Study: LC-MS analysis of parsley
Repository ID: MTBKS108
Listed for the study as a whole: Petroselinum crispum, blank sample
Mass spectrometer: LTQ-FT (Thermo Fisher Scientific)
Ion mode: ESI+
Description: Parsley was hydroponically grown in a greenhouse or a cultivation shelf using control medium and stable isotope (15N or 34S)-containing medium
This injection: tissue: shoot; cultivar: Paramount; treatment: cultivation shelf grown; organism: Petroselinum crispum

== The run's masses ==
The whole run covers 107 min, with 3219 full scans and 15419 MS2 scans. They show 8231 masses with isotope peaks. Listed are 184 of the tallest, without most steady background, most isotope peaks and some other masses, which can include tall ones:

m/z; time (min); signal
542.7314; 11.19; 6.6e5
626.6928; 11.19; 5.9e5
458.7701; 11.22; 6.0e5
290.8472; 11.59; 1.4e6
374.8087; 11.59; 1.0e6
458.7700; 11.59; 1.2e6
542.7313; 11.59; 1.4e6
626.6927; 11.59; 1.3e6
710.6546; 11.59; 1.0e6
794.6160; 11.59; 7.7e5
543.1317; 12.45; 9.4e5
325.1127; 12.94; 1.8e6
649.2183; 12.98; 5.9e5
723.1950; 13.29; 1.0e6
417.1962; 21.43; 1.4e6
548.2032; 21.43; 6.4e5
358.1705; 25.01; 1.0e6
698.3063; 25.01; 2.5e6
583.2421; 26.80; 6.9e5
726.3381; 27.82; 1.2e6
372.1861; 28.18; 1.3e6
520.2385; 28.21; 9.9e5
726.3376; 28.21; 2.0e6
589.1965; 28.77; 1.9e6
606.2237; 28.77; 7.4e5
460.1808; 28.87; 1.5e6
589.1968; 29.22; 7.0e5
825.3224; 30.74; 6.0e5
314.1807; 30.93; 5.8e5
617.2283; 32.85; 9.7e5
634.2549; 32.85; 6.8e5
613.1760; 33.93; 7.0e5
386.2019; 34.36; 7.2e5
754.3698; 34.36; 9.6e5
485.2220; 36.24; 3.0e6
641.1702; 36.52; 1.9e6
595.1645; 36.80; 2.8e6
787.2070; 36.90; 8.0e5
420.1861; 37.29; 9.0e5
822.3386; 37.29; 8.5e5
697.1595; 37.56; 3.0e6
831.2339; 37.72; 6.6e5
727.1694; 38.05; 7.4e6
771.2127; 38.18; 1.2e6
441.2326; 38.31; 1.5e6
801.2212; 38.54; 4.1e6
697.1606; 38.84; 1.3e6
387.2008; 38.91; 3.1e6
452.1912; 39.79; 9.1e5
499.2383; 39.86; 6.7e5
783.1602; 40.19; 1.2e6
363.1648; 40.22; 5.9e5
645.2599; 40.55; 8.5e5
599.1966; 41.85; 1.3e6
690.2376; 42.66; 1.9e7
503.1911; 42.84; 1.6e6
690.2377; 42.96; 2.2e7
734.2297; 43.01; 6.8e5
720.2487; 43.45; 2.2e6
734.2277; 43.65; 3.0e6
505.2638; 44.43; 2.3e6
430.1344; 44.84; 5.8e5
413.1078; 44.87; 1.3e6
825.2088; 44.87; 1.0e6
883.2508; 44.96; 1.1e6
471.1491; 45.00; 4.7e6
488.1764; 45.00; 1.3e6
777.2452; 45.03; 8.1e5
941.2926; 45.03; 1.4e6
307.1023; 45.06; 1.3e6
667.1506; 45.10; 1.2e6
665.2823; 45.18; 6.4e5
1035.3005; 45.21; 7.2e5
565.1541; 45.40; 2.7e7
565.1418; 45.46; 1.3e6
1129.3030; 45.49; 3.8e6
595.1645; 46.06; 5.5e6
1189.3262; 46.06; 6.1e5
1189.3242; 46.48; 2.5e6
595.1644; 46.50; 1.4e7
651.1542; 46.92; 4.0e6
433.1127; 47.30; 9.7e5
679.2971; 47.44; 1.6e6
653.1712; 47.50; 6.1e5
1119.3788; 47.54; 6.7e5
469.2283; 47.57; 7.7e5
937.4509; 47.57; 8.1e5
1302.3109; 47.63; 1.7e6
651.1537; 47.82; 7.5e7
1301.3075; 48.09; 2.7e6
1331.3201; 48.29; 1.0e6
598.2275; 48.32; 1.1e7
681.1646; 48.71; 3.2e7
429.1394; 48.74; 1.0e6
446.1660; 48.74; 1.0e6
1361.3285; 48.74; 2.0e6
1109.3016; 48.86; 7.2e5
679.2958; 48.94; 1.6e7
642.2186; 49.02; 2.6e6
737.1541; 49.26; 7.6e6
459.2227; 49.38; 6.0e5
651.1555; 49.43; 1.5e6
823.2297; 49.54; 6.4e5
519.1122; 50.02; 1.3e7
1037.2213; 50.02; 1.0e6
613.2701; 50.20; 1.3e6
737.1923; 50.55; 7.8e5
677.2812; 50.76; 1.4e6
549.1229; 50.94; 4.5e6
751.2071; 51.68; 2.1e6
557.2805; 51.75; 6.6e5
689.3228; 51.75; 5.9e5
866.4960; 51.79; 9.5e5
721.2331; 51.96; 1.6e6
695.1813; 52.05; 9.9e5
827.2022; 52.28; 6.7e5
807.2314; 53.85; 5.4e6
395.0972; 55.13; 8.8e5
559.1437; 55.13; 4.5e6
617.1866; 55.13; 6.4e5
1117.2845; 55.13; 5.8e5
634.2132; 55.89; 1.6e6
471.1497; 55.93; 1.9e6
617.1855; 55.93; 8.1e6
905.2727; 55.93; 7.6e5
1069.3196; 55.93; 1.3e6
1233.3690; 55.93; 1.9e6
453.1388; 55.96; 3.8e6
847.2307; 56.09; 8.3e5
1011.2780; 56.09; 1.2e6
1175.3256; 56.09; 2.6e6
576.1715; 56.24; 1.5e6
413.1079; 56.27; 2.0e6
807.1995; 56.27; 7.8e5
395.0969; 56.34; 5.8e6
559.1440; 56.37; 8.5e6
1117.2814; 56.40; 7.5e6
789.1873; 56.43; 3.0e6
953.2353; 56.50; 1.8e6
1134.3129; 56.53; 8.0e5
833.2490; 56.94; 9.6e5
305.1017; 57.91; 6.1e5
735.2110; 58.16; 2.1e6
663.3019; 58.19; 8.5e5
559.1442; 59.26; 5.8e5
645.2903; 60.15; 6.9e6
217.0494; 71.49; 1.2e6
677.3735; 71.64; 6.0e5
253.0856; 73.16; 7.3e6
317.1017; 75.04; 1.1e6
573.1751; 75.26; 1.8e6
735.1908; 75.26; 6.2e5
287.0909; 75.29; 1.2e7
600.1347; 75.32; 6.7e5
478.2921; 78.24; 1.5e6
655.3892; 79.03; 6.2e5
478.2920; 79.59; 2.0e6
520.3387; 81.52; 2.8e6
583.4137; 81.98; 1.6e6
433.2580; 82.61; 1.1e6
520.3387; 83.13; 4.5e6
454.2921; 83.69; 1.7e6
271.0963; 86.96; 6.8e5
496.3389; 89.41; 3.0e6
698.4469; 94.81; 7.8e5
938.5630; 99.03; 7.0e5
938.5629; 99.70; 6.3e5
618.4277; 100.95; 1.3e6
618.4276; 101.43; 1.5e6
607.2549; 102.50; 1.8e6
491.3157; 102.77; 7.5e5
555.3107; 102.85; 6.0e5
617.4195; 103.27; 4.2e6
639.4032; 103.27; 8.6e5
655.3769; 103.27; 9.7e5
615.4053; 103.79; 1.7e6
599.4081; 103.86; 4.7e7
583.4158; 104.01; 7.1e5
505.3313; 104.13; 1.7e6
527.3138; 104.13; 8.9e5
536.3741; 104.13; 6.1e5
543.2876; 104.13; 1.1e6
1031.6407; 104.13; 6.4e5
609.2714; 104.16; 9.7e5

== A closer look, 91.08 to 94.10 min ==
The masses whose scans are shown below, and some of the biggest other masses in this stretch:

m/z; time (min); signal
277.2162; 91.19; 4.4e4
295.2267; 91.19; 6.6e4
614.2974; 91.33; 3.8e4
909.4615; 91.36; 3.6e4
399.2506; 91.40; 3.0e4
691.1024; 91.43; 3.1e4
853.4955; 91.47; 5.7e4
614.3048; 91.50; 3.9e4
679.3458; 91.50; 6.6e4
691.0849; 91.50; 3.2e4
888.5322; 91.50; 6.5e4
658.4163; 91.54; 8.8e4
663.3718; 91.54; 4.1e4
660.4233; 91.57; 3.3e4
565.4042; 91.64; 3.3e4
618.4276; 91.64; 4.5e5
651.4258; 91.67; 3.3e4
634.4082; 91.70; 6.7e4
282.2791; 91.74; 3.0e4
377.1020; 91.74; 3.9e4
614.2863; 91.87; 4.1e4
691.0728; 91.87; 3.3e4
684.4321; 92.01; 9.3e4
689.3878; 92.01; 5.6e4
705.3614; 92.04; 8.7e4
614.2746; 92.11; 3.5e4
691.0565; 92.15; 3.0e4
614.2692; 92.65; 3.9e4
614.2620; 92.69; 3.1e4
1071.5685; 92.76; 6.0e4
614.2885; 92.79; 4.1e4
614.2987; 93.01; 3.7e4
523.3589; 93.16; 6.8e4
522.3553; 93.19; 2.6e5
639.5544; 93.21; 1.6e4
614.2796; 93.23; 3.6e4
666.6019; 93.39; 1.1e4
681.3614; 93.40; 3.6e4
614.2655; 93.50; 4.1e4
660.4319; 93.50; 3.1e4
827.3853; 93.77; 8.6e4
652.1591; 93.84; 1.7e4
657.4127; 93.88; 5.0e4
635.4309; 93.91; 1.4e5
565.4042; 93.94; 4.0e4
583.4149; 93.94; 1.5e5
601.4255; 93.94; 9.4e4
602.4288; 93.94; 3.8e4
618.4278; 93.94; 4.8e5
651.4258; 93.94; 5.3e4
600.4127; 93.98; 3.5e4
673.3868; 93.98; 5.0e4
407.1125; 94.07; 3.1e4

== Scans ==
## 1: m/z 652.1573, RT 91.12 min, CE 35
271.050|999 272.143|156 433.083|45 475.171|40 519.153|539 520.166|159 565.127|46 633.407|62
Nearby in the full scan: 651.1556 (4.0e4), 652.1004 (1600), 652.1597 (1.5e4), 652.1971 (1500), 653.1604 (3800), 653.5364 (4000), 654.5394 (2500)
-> Best ion formula, uncertain: C27H32NaO17+. The selected precursor is its M+1 isotope peak.

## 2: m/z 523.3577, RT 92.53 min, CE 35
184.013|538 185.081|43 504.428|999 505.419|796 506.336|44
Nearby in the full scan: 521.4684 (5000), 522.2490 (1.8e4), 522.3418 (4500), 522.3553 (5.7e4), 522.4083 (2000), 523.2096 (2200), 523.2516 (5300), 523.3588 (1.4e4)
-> Best ion formula, uncertain: C26H53NO7P+. The selected precursor is its M+1 isotope peak.

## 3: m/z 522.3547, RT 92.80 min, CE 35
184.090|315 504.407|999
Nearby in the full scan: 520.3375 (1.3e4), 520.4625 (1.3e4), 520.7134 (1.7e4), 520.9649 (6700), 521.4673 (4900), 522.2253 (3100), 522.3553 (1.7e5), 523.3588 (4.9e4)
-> Best ion formula, uncertain: C26H53NO7P+. This scan alone may not settle the call. Much of the strong signal is not assigned to this ion.

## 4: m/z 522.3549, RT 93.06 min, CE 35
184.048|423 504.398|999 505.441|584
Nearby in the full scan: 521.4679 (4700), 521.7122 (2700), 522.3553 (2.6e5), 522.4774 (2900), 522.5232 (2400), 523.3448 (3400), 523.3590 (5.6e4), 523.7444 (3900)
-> Best ion formula, uncertain: C26H53NO7P+. This scan alone may not settle the call. Much of the strong signal is not assigned to this ion.

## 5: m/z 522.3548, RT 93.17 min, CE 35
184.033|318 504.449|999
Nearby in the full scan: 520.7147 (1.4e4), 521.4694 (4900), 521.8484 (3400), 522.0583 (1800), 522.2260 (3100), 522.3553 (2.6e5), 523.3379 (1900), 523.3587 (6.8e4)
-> Best ion formula, uncertain: C26H53NO7P+. This scan alone may not settle the call. Much of the strong signal is not assigned to this ion.

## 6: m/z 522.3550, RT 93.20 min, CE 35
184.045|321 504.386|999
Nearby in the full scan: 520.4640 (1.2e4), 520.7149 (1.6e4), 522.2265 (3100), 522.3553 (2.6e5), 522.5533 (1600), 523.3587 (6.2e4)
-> Best ion formula, uncertain: C26H53NO7P+. This scan alone may not settle the call. Much of the strong signal is not assigned to this ion.

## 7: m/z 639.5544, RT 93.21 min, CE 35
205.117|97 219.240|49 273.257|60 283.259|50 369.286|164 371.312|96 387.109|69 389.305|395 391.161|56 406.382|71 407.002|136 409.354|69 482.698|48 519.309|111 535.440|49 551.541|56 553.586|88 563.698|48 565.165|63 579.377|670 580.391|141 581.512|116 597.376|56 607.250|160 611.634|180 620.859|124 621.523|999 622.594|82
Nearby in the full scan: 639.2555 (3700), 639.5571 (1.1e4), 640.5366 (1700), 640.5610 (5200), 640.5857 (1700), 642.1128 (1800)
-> Best ion formula, uncertain: C39H75O6+. This scan alone may not settle the call. Much of the strong signal is not assigned to this ion.

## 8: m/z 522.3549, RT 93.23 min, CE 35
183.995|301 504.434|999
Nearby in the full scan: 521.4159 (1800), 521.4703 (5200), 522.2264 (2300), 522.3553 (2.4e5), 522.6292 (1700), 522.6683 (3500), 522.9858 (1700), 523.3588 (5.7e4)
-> Best ion formula, uncertain: C26H53NO7P+. This scan alone may not settle the call. Much of the strong signal is not assigned to this ion.

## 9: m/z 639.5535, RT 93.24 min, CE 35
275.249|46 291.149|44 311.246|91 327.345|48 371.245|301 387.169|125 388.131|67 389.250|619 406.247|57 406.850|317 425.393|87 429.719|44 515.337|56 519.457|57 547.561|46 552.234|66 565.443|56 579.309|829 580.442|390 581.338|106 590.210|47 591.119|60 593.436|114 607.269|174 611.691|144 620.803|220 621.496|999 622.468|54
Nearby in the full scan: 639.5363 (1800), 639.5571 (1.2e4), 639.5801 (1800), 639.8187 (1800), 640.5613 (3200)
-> Best ion formula, uncertain: C39H75O6+. This scan alone may not settle the call. Much of the strong signal is not assigned to this ion.

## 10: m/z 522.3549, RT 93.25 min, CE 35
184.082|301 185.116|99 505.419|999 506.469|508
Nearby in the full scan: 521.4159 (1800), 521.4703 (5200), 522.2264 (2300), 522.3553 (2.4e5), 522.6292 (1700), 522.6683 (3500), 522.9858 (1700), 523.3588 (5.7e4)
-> Best ion formula, uncertain: C26H53NO7P+. This scan alone may not settle the call. Much of the strong signal is not assigned to this ion.

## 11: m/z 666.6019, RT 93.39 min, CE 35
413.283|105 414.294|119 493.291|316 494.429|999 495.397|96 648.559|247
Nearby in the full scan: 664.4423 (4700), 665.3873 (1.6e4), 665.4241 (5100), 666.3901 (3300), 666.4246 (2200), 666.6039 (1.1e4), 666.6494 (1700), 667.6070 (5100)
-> Best ion formula, uncertain: C41H80NO5+. This scan alone may not settle the call.

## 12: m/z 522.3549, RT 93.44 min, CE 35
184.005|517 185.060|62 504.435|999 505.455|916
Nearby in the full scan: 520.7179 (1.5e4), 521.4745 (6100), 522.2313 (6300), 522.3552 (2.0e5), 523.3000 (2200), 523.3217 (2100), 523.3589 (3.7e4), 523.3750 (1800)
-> Best ion formula, uncertain: C26H53NO7P+. This scan alone may not settle the call. Much of the strong signal is not assigned to this ion.

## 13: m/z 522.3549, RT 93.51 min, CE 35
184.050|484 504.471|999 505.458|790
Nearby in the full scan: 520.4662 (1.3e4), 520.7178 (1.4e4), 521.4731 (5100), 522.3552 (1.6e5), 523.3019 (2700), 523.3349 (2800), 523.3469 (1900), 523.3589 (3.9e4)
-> Best ion formula, uncertain: C26H53NO7P+. Much of the strong signal is not assigned to this ion.

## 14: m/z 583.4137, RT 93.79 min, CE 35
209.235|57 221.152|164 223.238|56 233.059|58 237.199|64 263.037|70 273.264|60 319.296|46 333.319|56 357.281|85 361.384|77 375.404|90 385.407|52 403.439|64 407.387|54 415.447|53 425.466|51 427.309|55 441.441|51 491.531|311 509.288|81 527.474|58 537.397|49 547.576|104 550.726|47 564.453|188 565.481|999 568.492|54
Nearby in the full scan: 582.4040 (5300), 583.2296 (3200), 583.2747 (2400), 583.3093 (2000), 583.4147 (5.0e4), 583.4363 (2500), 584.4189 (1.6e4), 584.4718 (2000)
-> Best ion formula, uncertain: C40H55O3+. This ion alone may not settle the call. Much of the strong signal is not assigned to this ion.

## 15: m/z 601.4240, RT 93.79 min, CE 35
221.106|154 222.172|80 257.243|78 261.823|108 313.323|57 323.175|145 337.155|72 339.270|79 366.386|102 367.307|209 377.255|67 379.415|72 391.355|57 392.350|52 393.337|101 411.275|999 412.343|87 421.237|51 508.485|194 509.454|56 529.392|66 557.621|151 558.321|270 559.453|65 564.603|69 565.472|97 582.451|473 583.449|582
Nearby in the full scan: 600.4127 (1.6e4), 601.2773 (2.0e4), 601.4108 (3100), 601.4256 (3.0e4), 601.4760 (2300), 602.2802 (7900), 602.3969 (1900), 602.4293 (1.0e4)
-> Best ion formula, uncertain: C40H57O4+. This scan alone may not settle the call. Much of the strong signal is not assigned to this ion.

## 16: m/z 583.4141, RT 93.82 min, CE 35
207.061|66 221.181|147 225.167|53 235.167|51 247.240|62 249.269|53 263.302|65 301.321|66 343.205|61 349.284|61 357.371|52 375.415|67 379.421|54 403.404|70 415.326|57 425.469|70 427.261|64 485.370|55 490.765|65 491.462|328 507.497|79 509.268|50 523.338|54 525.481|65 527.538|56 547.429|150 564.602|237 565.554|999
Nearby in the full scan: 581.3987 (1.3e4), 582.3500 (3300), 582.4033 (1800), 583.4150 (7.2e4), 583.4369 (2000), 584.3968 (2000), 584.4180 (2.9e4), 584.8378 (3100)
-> Best ion formula, uncertain: C40H55O3+. This ion alone may not settle the call. Much of the strong signal is not assigned to this ion.

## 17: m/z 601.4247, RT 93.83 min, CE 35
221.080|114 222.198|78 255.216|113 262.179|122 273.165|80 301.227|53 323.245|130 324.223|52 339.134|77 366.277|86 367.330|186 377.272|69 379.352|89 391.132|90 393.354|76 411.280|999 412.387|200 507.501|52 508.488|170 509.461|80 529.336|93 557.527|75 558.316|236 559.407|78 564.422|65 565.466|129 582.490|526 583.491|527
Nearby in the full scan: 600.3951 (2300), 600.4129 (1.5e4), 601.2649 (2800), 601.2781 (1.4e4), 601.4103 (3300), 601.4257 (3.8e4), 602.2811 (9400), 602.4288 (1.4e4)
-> Best ion formula, uncertain: C40H57O4+. This scan alone may not settle the call. Much of the strong signal is not assigned to this ion.

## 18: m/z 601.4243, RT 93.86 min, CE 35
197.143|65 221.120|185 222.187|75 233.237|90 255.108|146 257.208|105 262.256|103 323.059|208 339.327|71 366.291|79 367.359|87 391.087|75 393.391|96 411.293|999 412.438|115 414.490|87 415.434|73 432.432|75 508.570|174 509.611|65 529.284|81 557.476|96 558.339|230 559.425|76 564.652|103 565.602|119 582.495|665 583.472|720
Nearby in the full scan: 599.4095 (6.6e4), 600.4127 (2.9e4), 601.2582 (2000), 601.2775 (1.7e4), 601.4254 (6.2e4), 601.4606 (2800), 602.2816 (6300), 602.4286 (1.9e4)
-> Best ion formula, uncertain: C40H57O4+. This scan alone may not settle the call. Much of the strong signal is not assigned to this ion.

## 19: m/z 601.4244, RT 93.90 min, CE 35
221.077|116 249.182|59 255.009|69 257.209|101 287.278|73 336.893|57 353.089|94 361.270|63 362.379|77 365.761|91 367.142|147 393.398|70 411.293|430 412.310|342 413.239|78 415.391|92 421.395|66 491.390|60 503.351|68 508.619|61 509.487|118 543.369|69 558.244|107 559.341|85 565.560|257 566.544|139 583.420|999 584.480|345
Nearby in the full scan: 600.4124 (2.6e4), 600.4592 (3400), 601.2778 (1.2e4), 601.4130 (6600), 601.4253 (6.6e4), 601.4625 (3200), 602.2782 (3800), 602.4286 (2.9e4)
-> Best ion formula, uncertain: C40H57O4+.

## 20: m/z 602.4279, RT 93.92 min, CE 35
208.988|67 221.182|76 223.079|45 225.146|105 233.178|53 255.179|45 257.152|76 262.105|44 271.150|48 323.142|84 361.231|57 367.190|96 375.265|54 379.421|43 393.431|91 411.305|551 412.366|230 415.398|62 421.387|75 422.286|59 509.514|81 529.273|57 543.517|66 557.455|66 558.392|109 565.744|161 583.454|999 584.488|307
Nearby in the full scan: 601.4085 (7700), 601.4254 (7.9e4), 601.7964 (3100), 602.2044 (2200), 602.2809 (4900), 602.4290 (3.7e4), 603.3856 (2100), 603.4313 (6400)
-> Best ion formula, uncertain: C40H57O4+. The selected precursor is its M+1 isotope peak.

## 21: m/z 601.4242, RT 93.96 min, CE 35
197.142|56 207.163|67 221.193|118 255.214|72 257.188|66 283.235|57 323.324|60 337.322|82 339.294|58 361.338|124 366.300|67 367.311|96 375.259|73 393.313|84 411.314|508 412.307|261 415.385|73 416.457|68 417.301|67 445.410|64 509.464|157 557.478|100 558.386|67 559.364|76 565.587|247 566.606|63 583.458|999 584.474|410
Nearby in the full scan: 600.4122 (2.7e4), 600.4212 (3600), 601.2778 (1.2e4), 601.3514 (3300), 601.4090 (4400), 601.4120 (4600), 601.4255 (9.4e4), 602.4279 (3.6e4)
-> Best ion formula, uncertain: C40H57O4+. This scan alone may not settle the call. Much of the strong signal is not assigned to this ion.

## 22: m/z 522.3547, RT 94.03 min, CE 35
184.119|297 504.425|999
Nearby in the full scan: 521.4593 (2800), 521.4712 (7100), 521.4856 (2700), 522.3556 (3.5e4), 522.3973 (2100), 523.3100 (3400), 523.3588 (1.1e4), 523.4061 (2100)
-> Best ion formula, uncertain: C26H53NO7P+. This scan alone may not settle the call. Much of the strong signal is not assigned to this ion.

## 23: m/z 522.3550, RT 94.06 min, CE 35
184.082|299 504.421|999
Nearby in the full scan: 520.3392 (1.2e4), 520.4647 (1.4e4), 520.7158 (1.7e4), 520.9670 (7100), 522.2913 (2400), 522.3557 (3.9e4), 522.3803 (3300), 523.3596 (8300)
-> Best ion formula, uncertain: C26H53NO7P+. This scan alone may not settle the call. Much of the strong signal is not assigned to this ion.

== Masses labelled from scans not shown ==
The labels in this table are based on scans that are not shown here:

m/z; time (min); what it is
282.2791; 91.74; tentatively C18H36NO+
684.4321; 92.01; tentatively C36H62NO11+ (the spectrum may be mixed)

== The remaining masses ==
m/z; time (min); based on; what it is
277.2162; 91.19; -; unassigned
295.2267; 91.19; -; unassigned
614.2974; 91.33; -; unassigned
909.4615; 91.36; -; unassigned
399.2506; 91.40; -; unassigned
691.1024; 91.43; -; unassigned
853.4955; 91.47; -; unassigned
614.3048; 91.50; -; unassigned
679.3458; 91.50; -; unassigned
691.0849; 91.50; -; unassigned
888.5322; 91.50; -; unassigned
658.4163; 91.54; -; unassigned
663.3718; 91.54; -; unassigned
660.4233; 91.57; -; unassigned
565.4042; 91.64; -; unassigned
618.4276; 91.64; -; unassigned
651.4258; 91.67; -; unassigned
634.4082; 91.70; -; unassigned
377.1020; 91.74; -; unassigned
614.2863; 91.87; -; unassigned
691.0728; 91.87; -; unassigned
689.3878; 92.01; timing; probably [M+Na]+ of the molecule that gives 684.4321 (tentatively C36H58O11)
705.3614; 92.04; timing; probably [M+K]+ of the molecule that gives 684.4321 (tentatively C36H58O11)
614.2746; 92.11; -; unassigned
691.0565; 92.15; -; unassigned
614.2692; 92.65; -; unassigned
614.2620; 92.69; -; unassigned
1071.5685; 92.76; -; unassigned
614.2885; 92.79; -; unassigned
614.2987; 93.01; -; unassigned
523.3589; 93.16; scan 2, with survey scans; probably an isotope peak of 522.3553
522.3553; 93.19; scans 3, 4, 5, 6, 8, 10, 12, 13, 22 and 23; tentatively C26H53NO7P+ (the spectrum may be mixed)
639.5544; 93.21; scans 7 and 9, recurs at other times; tentatively C39H75O6+ (the spectrum may be mixed) (perhaps background, or a peak's tail)
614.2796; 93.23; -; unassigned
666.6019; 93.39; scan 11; tentatively C41H80NO5+
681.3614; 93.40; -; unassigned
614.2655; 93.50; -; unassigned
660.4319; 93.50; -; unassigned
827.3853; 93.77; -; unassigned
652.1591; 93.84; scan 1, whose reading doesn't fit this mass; unassigned
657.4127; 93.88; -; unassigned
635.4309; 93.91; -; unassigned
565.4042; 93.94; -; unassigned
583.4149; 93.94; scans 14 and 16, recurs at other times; tentatively C40H55O3+ (the spectrum may be mixed) (perhaps background, or a peak's tail)
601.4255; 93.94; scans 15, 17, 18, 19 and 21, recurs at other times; tentatively C40H57O4+ (the spectrum may be mixed) (perhaps background, or a peak's tail)
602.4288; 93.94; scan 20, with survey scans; probably an isotope peak of 601.4255
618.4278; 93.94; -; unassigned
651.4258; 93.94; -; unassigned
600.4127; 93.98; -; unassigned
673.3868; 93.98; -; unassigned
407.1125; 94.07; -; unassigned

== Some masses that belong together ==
- At 92.01 min, 3 masses probably come from one molecule, C36H58O11: 684.4321 [M+NH4]+, 689.3878 [M+Na]+ and 705.3614 [M+K]+.